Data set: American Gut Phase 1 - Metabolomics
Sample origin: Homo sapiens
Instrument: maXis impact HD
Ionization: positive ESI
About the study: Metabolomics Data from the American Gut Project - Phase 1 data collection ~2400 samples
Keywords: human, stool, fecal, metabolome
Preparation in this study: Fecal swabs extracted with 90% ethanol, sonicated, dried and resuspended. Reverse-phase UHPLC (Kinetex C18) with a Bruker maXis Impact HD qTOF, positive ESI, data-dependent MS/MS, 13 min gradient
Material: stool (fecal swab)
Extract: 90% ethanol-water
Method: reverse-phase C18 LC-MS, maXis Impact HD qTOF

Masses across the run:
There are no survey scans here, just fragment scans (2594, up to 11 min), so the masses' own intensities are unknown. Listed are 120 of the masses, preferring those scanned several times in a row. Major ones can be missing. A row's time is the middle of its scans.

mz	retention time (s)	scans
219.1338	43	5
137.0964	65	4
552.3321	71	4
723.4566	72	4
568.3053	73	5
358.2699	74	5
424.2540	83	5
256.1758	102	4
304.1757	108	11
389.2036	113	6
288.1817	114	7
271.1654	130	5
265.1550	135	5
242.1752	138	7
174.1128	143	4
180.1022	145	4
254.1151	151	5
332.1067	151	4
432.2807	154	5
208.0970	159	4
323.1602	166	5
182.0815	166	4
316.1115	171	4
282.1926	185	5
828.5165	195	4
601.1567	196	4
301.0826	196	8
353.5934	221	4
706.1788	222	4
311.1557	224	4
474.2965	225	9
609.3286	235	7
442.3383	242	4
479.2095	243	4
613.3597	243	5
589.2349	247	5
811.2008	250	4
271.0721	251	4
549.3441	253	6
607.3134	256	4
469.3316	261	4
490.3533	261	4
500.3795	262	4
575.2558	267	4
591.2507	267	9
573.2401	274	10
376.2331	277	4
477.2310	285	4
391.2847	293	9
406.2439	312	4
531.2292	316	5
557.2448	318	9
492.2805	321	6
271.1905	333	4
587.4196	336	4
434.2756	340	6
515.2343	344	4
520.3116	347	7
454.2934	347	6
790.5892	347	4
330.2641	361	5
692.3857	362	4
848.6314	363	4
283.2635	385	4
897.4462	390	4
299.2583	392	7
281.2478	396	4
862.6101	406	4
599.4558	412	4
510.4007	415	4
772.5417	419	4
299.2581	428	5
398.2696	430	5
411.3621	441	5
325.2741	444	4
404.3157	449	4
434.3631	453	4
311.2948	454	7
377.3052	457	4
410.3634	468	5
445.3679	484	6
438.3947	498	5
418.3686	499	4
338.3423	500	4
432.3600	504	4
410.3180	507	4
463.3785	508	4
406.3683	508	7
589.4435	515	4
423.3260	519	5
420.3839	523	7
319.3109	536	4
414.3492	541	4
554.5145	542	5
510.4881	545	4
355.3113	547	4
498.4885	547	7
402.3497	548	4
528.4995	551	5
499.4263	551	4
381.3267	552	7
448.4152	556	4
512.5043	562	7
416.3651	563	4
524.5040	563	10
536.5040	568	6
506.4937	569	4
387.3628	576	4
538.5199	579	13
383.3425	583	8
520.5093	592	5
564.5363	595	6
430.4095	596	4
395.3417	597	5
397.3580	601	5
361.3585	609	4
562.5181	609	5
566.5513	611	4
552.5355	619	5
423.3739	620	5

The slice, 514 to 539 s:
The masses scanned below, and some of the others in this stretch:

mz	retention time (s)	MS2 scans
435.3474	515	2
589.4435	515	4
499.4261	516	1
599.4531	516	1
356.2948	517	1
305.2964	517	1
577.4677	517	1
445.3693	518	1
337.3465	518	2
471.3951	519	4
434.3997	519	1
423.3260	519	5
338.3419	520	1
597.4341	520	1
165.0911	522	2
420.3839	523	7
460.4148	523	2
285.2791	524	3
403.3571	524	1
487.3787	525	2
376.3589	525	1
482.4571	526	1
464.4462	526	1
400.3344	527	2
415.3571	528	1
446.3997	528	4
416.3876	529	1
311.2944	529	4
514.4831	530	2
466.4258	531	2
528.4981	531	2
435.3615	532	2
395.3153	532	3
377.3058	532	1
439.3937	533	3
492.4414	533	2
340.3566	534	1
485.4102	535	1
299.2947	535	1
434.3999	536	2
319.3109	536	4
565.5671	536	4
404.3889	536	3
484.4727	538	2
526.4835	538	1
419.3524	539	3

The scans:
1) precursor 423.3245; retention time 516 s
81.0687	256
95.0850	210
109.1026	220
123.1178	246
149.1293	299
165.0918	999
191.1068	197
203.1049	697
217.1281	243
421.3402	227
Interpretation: Tentative composition C29H43O2+. This scan alone may not settle the call.

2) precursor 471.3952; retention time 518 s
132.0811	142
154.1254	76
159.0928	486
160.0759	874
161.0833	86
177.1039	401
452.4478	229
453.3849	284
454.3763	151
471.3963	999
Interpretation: [M+H]+ of C30H50N2O2; a weak lead is N-arachinoyl-5-hydroxytryptamide, CCCCCCCCCCCCCCCCCCCC(=O)NCCc1c[nH]c2ccc(O)cc12 or something close to it. This scan alone may not settle the call. (p = 0.68).
Chance of each structure for C30H50N2O2 [M+H]+: N-arachinoyl-5-hydroxytryptamide, CCCCCCCCCCCCCCCCCCCC(=O)NCCc1c[nH]c2ccc(O)cc12 31% | something else 69%
Fragment ions: m/z 132.0811 C9H10N+ | m/z 159.0928 C10H11N2+ | m/z 160.0759 C10H10NO+ | m/z 453.3849 C30H49N2O+ (loss of H2O) | m/z 471.3963 C30H51N2O2+ (precursor)

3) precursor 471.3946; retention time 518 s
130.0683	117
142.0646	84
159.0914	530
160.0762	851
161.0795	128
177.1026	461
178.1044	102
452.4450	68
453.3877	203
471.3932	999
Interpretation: N-arachinoyl-5-hydroxytryptamide, CCCCCCCCCCCCCCCCCCCC(=O)NCCc1c[nH]c2ccc(O)cc12 or a close isomer (C30H50N2O2, [M+H]+). (p = 0.92).
Fragment ions: m/z 142.0646 C10H8N+ | m/z 159.0914 C10H11N2+ | m/z 160.0762 C10H10NO+ | m/z 177.1026 C10H13N2O+ | m/z 471.3932 C30H51N2O2+ (precursor)

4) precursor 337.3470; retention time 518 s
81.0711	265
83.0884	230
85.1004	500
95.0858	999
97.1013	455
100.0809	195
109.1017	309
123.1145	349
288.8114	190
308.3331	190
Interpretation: Low-mass fragments fit 109.1017 C8H13+, 97.1013 C7H13+, 95.0858 C7H11+.

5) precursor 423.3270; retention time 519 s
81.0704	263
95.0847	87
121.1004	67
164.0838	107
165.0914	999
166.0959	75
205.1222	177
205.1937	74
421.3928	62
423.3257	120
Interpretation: Ion formula C29H43O2+; adduct and structure open. This scan alone may not settle the call. (p = 0.94).
Chance of each structure: Vatiquinone, CC(C)=CCCC(C)=CCCC(C)=CCCC(C)(O)CCC1=C(C)C(=O)C(C)=C(C)C1=O as [M+H-H2O]+ 27% | CC(C)=CCCC(C)=CC=CC(C)=CCCC1(C)CCc2c(C)c(O)c(C)c(C)c2O1 as [M+H]+ 23% | something else 50%
Fragment ions: m/z 81.0704 C6H9+ | m/z 95.0847 C7H11+ | m/z 121.1004 C9H13+ | m/z 164.0838 C10H12O2+• | m/z 165.0914 C10H13O2+ | m/z 205.1222 C13H17O2+ | m/z 423.3257 C29H43O2+ (precursor)

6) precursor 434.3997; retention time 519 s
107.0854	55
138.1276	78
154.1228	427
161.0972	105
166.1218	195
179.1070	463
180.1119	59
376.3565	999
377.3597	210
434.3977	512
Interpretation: Tentative composition C28H52NO2+.

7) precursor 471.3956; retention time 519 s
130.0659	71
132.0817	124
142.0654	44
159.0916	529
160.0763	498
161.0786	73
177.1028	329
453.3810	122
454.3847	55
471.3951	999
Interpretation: N-arachinoyl-5-hydroxytryptamide, CCCCCCCCCCCCCCCCCCCC(=O)NCCc1c[nH]c2ccc(O)cc12 or a close isomer (C30H50N2O2, [M+H]+). (p = 0.92).
Fragment ions: m/z 130.0659 C9H8N+ | m/z 132.0817 C9H10N+ | m/z 142.0654 C10H8N+ | m/z 159.0916 C10H11N2+ | m/z 160.0763 C10H10NO+ | m/z 177.1028 C10H13N2O+ | m/z 471.3951 C30H51N2O2+ (precursor)

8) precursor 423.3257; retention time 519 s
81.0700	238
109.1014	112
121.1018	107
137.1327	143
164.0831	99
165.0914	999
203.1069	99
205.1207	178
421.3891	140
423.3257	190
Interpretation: Ion formula C29H43O2+; adduct and structure open. (p = 1.00). Likely class: Prenol lipids.
Fragment ions: m/z 81.0700 C6H9+ | m/z 109.1014 C8H13+ | m/z 121.1018 C9H13+ | m/z 137.1327 C10H17+ | m/z 165.0914 C10H13O2+ | m/z 203.1069 C13H15O2+ | m/z 423.3257 C29H43O2+ (precursor)

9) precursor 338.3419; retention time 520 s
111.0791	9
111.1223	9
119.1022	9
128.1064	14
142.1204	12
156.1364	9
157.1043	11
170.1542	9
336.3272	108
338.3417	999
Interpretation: Ion C22H44NO+, likely [M+H]+ of C22H43NO; structure open.

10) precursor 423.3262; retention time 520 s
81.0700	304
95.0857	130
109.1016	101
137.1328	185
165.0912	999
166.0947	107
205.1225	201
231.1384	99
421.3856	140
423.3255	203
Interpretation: Ion formula C29H43O2+; adduct and structure open. (p = 1.00). Likely class: Prenol lipids.
Fragment ions: m/z 81.0700 C6H9+ | m/z 95.0857 C7H11+ | m/z 109.1016 C8H13+ | m/z 137.1328 C10H17+ | m/z 165.0912 C10H13O2+ | m/z 205.1225 C13H17O2+ | m/z 231.1384 C15H19O2+ | m/z 423.3255 C29H43O2+ (precursor)

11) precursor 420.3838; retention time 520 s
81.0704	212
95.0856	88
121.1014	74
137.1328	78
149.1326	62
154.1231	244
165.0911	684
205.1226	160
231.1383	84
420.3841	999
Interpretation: Tentative composition C27H50NO2+. (p = 0.76).
Fragment ions: m/z 81.0704 C6H9+ | m/z 95.0856 C7H11+ | m/z 121.1014 C9H13+ | m/z 137.1328 C10H17+ | m/z 149.1326 C11H17+ | m/z 154.1231 C9H16NO+ | m/z 165.0911 C10H13O2+ | m/z 205.1226 C13H17O2+ | m/z 420.3841 C27H50NO2+ (precursor)

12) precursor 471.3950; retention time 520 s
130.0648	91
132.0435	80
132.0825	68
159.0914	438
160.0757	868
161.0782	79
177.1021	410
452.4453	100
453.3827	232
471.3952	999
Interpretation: N-arachinoyl-5-hydroxytryptamide, CCCCCCCCCCCCCCCCCCCC(=O)NCCc1c[nH]c2ccc(O)cc12 or a close isomer (C30H50N2O2, [M+H]+). (p = 0.92).
Fragment ions: m/z 130.0648 C9H8N+ | m/z 159.0914 C10H11N2+ | m/z 160.0757 C10H10NO+ | m/z 177.1021 C10H13N2O+ | m/z 471.3952 C30H51N2O2+ (precursor)

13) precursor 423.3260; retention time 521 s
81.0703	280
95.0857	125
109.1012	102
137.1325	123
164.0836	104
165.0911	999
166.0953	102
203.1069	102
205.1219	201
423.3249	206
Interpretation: Ion formula C29H43O2+; adduct and structure open. (p = 1.00). Likely class: Prenol lipids.
Fragment ions: m/z 81.0703 C6H9+ | m/z 95.0857 C7H11+ | m/z 109.1012 C8H13+ | m/z 137.1325 C10H17+ | m/z 164.0836 C10H12O2+• | m/z 165.0911 C10H13O2+ | m/z 203.1069 C13H15O2+ | m/z 205.1219 C13H17O2+ | m/z 423.3249 C29H43O2+ (precursor)

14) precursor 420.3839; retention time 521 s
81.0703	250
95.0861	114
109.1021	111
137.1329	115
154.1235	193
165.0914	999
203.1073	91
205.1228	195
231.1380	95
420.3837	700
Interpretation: Tentative composition C27H50NO2+. (p = 0.76).
Fragment ions: m/z 81.0703 C6H9+ | m/z 95.0861 C7H11+ | m/z 109.1021 C8H13+ | m/z 137.1329 C10H17+ | m/z 154.1235 C9H16NO+ | m/z 165.0914 C10H13O2+ | m/z 205.1228 C13H17O2+ | m/z 420.3837 C27H50NO2+ (precursor)

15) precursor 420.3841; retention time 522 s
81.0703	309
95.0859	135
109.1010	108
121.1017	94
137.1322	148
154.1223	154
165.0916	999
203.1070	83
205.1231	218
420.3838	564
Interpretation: Tentative composition C27H50NO2+. (p = 0.76).
Fragment ions: m/z 81.0703 C6H9+ | m/z 95.0859 C7H11+ | m/z 109.1010 C8H13+ | m/z 121.1017 C9H13+ | m/z 137.1322 C10H17+ | m/z 154.1223 C9H16NO+ | m/z 165.0916 C10H13O2+ | m/z 205.1231 C13H17O2+ | m/z 420.3838 C27H50NO2+ (precursor)

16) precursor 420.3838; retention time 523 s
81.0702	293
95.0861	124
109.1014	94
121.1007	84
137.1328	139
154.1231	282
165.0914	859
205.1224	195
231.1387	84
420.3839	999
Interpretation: Tentative composition C27H50NO2+. (p = 0.76).
Fragment ions: m/z 81.0702 C6H9+ | m/z 95.0861 C7H11+ | m/z 109.1014 C8H13+ | m/z 121.1007 C9H13+ | m/z 137.1328 C10H17+ | m/z 154.1231 C9H16NO+ | m/z 165.0914 C10H13O2+ | m/z 205.1224 C13H17O2+ | m/z 420.3839 C27H50NO2+ (precursor)

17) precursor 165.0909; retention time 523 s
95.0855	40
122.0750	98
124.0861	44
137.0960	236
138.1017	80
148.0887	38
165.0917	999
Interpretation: Ion C10H13O2+, likely [M+H]+ of C10H12O2; structure open. (p = 0.90).
Fragment ions: m/z 95.0855 C7H11+ (loss of C3H2O2) | m/z 137.0960 C9H13O+ (loss of CO) | m/z 148.0887 C10H12O+• | m/z 165.0917 C10H13O2+ (precursor)

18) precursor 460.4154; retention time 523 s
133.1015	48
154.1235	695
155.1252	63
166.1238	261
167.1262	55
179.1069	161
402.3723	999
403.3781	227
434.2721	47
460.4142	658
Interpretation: [M+H]+ of C30H53NO2; a weak lead is N-Docosanoyltyramine, CCCCCCCCCCCCCCCCCCCCCC(=O)NCCc1ccc(O)cc1 or something close to it. This scan alone may not settle the call. (p = 0.52).
Chance of each structure for C30H53NO2 [M+H]+: N-Docosanoyltyramine, CCCCCCCCCCCCCCCCCCCCCC(=O)NCCc1ccc(O)cc1 14% | something else 86%
Fragment ions: m/z 133.1015 C10H13+ | m/z 154.1235 C9H16NO+ | m/z 166.1238 C10H16NO+ | m/z 179.1069 C11H15O2+ | m/z 402.3723 C27H48NO+ (loss of C3H6O) | m/z 460.4142 C30H54NO2+ (precursor)

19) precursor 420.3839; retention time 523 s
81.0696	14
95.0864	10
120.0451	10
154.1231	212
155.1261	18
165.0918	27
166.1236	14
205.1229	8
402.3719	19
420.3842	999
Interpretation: Ion formula C27H50NO2+; adduct and structure open. (p = 0.98).
Fragment ions: m/z 81.0696 C6H9+ | m/z 95.0864 C7H11+ | m/z 120.0451 C7H6NO+ | m/z 154.1231 C9H16NO+ | m/z 165.0918 C10H13O2+ | m/z 166.1236 C10H16NO+ | m/z 420.3842 C27H50NO2+ (precursor)

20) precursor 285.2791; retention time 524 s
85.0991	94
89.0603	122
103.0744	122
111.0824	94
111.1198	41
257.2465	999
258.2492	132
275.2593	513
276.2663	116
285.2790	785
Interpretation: Ion formula C18H37O2+; adduct and structure open. This scan alone may not settle the call.

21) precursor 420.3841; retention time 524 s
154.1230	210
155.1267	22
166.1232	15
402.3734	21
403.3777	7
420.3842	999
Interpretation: Ion C27H50NO2+, likely [M+H]+ of C27H49NO2; structure open. (p = 0.71).
Fragment ions: m/z 154.1230 C9H16NO+ | m/z 166.1232 C10H16NO+ | m/z 402.3734 C27H48NO+ (loss of H2O) | m/z 420.3842 C27H50NO2+ (precursor)

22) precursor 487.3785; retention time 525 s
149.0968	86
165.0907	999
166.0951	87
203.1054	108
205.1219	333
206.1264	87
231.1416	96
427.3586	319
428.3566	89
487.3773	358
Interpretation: Ion formula C31H51O4+; adduct and structure open. (p = 0.92).
Fragment ions: m/z 149.0968 C10H13O+ | m/z 165.0907 C10H13O2+ | m/z 205.1219 C13H17O2+ | m/z 427.3586 C29H47O2+ (loss of C2H4O2) | m/z 487.3773 C31H51O4+ (precursor)

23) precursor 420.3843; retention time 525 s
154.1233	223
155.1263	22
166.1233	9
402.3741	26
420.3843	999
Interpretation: Ion C27H50NO2+, likely [M+H]+ of C27H49NO2; structure open. (p = 0.71).
Fragment ions: m/z 154.1233 C9H16NO+ | m/z 402.3741 C27H48NO+ (loss of H2O) | m/z 420.3843 C27H50NO2+ (precursor)

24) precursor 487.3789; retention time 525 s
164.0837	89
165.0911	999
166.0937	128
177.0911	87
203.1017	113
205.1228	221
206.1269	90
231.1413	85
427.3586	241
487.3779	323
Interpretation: Ion formula C31H51O4+; adduct and structure open. (p = 0.90).
Fragment ions: m/z 165.0911 C10H13O2+ | m/z 177.0911 C11H13O2+ | m/z 205.1228 C13H17O2+ | m/z 427.3586 C29H47O2+ (loss of C2H4O2) | m/z 487.3779 C31H51O4+ (precursor)

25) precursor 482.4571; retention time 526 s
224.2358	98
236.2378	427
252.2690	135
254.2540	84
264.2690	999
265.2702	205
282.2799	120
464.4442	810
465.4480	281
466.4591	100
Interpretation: ceramide; Cer 30:1;O2; C30H59NO3; [M+H]+.
Fragment ions: m/z 236.2378 C16H30N+ | m/z 252.2690 C17H34N+ | m/z 264.2690 C18H34N+ | m/z 282.2799 C18H36NO+

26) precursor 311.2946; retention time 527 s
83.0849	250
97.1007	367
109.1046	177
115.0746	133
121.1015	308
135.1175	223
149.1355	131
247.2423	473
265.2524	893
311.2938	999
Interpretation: Ion C20H39O2+, likely [M+H]+ of C20H38O2; structure open. (p = 0.93). Likely class: Fatty Acyls.
Fragment ions: m/z 83.0849 C6H11+ | m/z 97.1007 C7H13+ | m/z 115.0746 C6H11O2+ | m/z 121.1015 C9H13+ | m/z 135.1175 C10H15+ | m/z 247.2423 C18H31+ | m/z 265.2524 C18H33O+ (loss of C2H6O) | m/z 311.2938 C20H39O2+ (precursor)

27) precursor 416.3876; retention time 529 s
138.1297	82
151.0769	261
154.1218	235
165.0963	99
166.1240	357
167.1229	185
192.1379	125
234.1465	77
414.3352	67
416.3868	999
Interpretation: Not annotated.

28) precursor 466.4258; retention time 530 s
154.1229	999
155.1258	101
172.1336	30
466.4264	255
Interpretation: Ion formula C29H56NO3+; adduct and structure open. (p = 0.98).
Fragment ions: m/z 154.1229 C9H16NO+ | m/z 466.4264 C29H56NO3+ (precursor)

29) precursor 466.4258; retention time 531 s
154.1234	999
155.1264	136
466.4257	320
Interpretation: Ion formula C29H56NO3+; adduct and structure open. (p = 0.98).
Fragment ions: m/z 154.1234 C9H16NO+ | m/z 466.4257 C29H56NO3+ (precursor)

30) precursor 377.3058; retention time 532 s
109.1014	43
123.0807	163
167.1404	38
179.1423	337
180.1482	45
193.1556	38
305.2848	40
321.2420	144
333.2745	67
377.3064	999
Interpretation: Tentative composition C24H41O3+. (p = 0.83).
Fragment ions: m/z 109.1014 C8H13+ | m/z 123.0807 C8H11O+ | m/z 179.1423 C12H19O+ | m/z 305.2848 C21H37O+ (loss of C3H4O2) | m/z 321.2420 C20H33O3+ (loss of C4H8) | m/z 377.3064 C24H41O3+ (precursor)

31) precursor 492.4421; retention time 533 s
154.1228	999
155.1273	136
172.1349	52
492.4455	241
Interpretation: Ion formula C31H58NO3+; adduct and structure open. (p = 1.00). Likely class: Carboxylic acids and derivatives.
Fragment ions: m/z 154.1228 C9H16NO+ | m/z 492.4455 C31H58NO3+ (precursor)

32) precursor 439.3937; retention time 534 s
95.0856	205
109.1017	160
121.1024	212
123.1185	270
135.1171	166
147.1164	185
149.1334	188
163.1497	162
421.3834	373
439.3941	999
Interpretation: Ion formula C31H51O+; adduct and structure open. (p = 1.00). Likely class: Prenol lipids.
Fragment ions: m/z 95.0856 C7H11+ | m/z 109.1017 C8H13+ | m/z 135.1171 C10H15+ | m/z 147.1164 C11H15+ | m/z 149.1334 C11H17+ | m/z 421.3834 C31H49+ (loss of H2O) | m/z 439.3941 C31H51O+ (precursor)

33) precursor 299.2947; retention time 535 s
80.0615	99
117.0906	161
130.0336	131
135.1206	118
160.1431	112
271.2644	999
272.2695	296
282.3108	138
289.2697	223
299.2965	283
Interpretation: Ion C19H39O2+, likely [M+H]+ of C19H38O2; structure open. (p = 0.83).
Chance of each structure for C19H38O2 [M+H]+: Ethyl heptadecanoate, CCCCCCCCCCCCCCCCC(=O)OCC 38% | Methyl stearate, CCCCCCCCCCCCCCCCCC(=O)OC 11% | something else 51%
Fragment ions: m/z 117.0906 C6H13O2+ | m/z 271.2644 C17H35O2+ (loss of C2H4) | m/z 299.2965 C19H39O2+ (precursor)

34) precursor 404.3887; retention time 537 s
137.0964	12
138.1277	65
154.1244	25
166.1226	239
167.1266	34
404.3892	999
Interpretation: Ion C27H50NO+, likely [M+H]+ of C27H49NO; structure open. (p = 0.90).
Fragment ions: m/z 137.0964 C9H13O+ | m/z 138.1277 C9H16N+ | m/z 166.1226 C10H16NO+ | m/z 404.3892 C27H50NO+ (precursor)

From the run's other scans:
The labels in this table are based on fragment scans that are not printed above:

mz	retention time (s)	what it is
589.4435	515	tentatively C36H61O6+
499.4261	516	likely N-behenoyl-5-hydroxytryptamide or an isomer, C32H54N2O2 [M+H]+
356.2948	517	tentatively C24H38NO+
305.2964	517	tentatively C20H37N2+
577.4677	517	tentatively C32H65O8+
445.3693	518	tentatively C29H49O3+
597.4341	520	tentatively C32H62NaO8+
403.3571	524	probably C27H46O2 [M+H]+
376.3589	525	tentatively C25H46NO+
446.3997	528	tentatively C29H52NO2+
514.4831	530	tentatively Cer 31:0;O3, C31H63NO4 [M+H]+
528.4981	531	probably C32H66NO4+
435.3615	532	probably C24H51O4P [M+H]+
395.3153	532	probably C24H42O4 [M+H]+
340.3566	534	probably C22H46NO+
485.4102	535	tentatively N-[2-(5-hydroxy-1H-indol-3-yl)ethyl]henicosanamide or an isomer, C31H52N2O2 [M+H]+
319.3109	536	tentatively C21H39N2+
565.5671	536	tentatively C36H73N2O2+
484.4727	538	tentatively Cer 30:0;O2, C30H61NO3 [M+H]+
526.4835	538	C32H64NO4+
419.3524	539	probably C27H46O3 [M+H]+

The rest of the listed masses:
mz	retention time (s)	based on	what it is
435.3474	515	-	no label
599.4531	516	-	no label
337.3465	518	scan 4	no label
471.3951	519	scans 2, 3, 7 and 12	N-arachinoyl-5-hydroxytryptamide or an isomer, C30H50N2O2 [M+H]+
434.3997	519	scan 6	tentatively C28H52NO2+
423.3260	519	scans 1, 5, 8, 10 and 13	tentatively C29H43O2+
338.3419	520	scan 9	probably C22H43NO [M+H]+
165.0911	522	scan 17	probably C10H12O2 [M+H]+
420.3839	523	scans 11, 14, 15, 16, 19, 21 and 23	probably C27H49NO2 [M+H]+
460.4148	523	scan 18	tentatively N-Docosanoyltyramine or an isomer, C30H53NO2 [M+H]+
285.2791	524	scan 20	probably C18H37O2+
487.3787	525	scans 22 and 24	C31H51O4+
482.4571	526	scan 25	Cer 30:1;O2, C30H59NO3 [M+H]+
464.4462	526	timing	probably [M+H-H2O]+ of the molecule that gives 482.4571 (Cer 30:1;O2)
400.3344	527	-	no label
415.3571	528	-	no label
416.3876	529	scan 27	no label
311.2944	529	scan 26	probably C20H38O2 [M+H]+
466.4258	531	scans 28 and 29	C29H56NO3+
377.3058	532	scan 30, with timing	probably [M+H-H2O]+ of the molecule that gives 395.3153 (C24H42O4)
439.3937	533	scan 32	C31H51O+
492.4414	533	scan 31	C31H58NO3+
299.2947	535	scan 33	probably C19H38O2 [M+H]+
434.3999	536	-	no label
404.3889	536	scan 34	probably C27H49NO [M+H]+

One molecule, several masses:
- At 526 s, 2 masses probably come from one molecule, Cer 30:1;O2 (C30H59NO3): 482.4571 [M+H]+ and 464.4462 [M+H-H2O]+.
- At 532 s, 2 masses probably come from one molecule, C24H42O4: 395.3153 [M+H]+ and 377.3058 [M+H-H2O]+.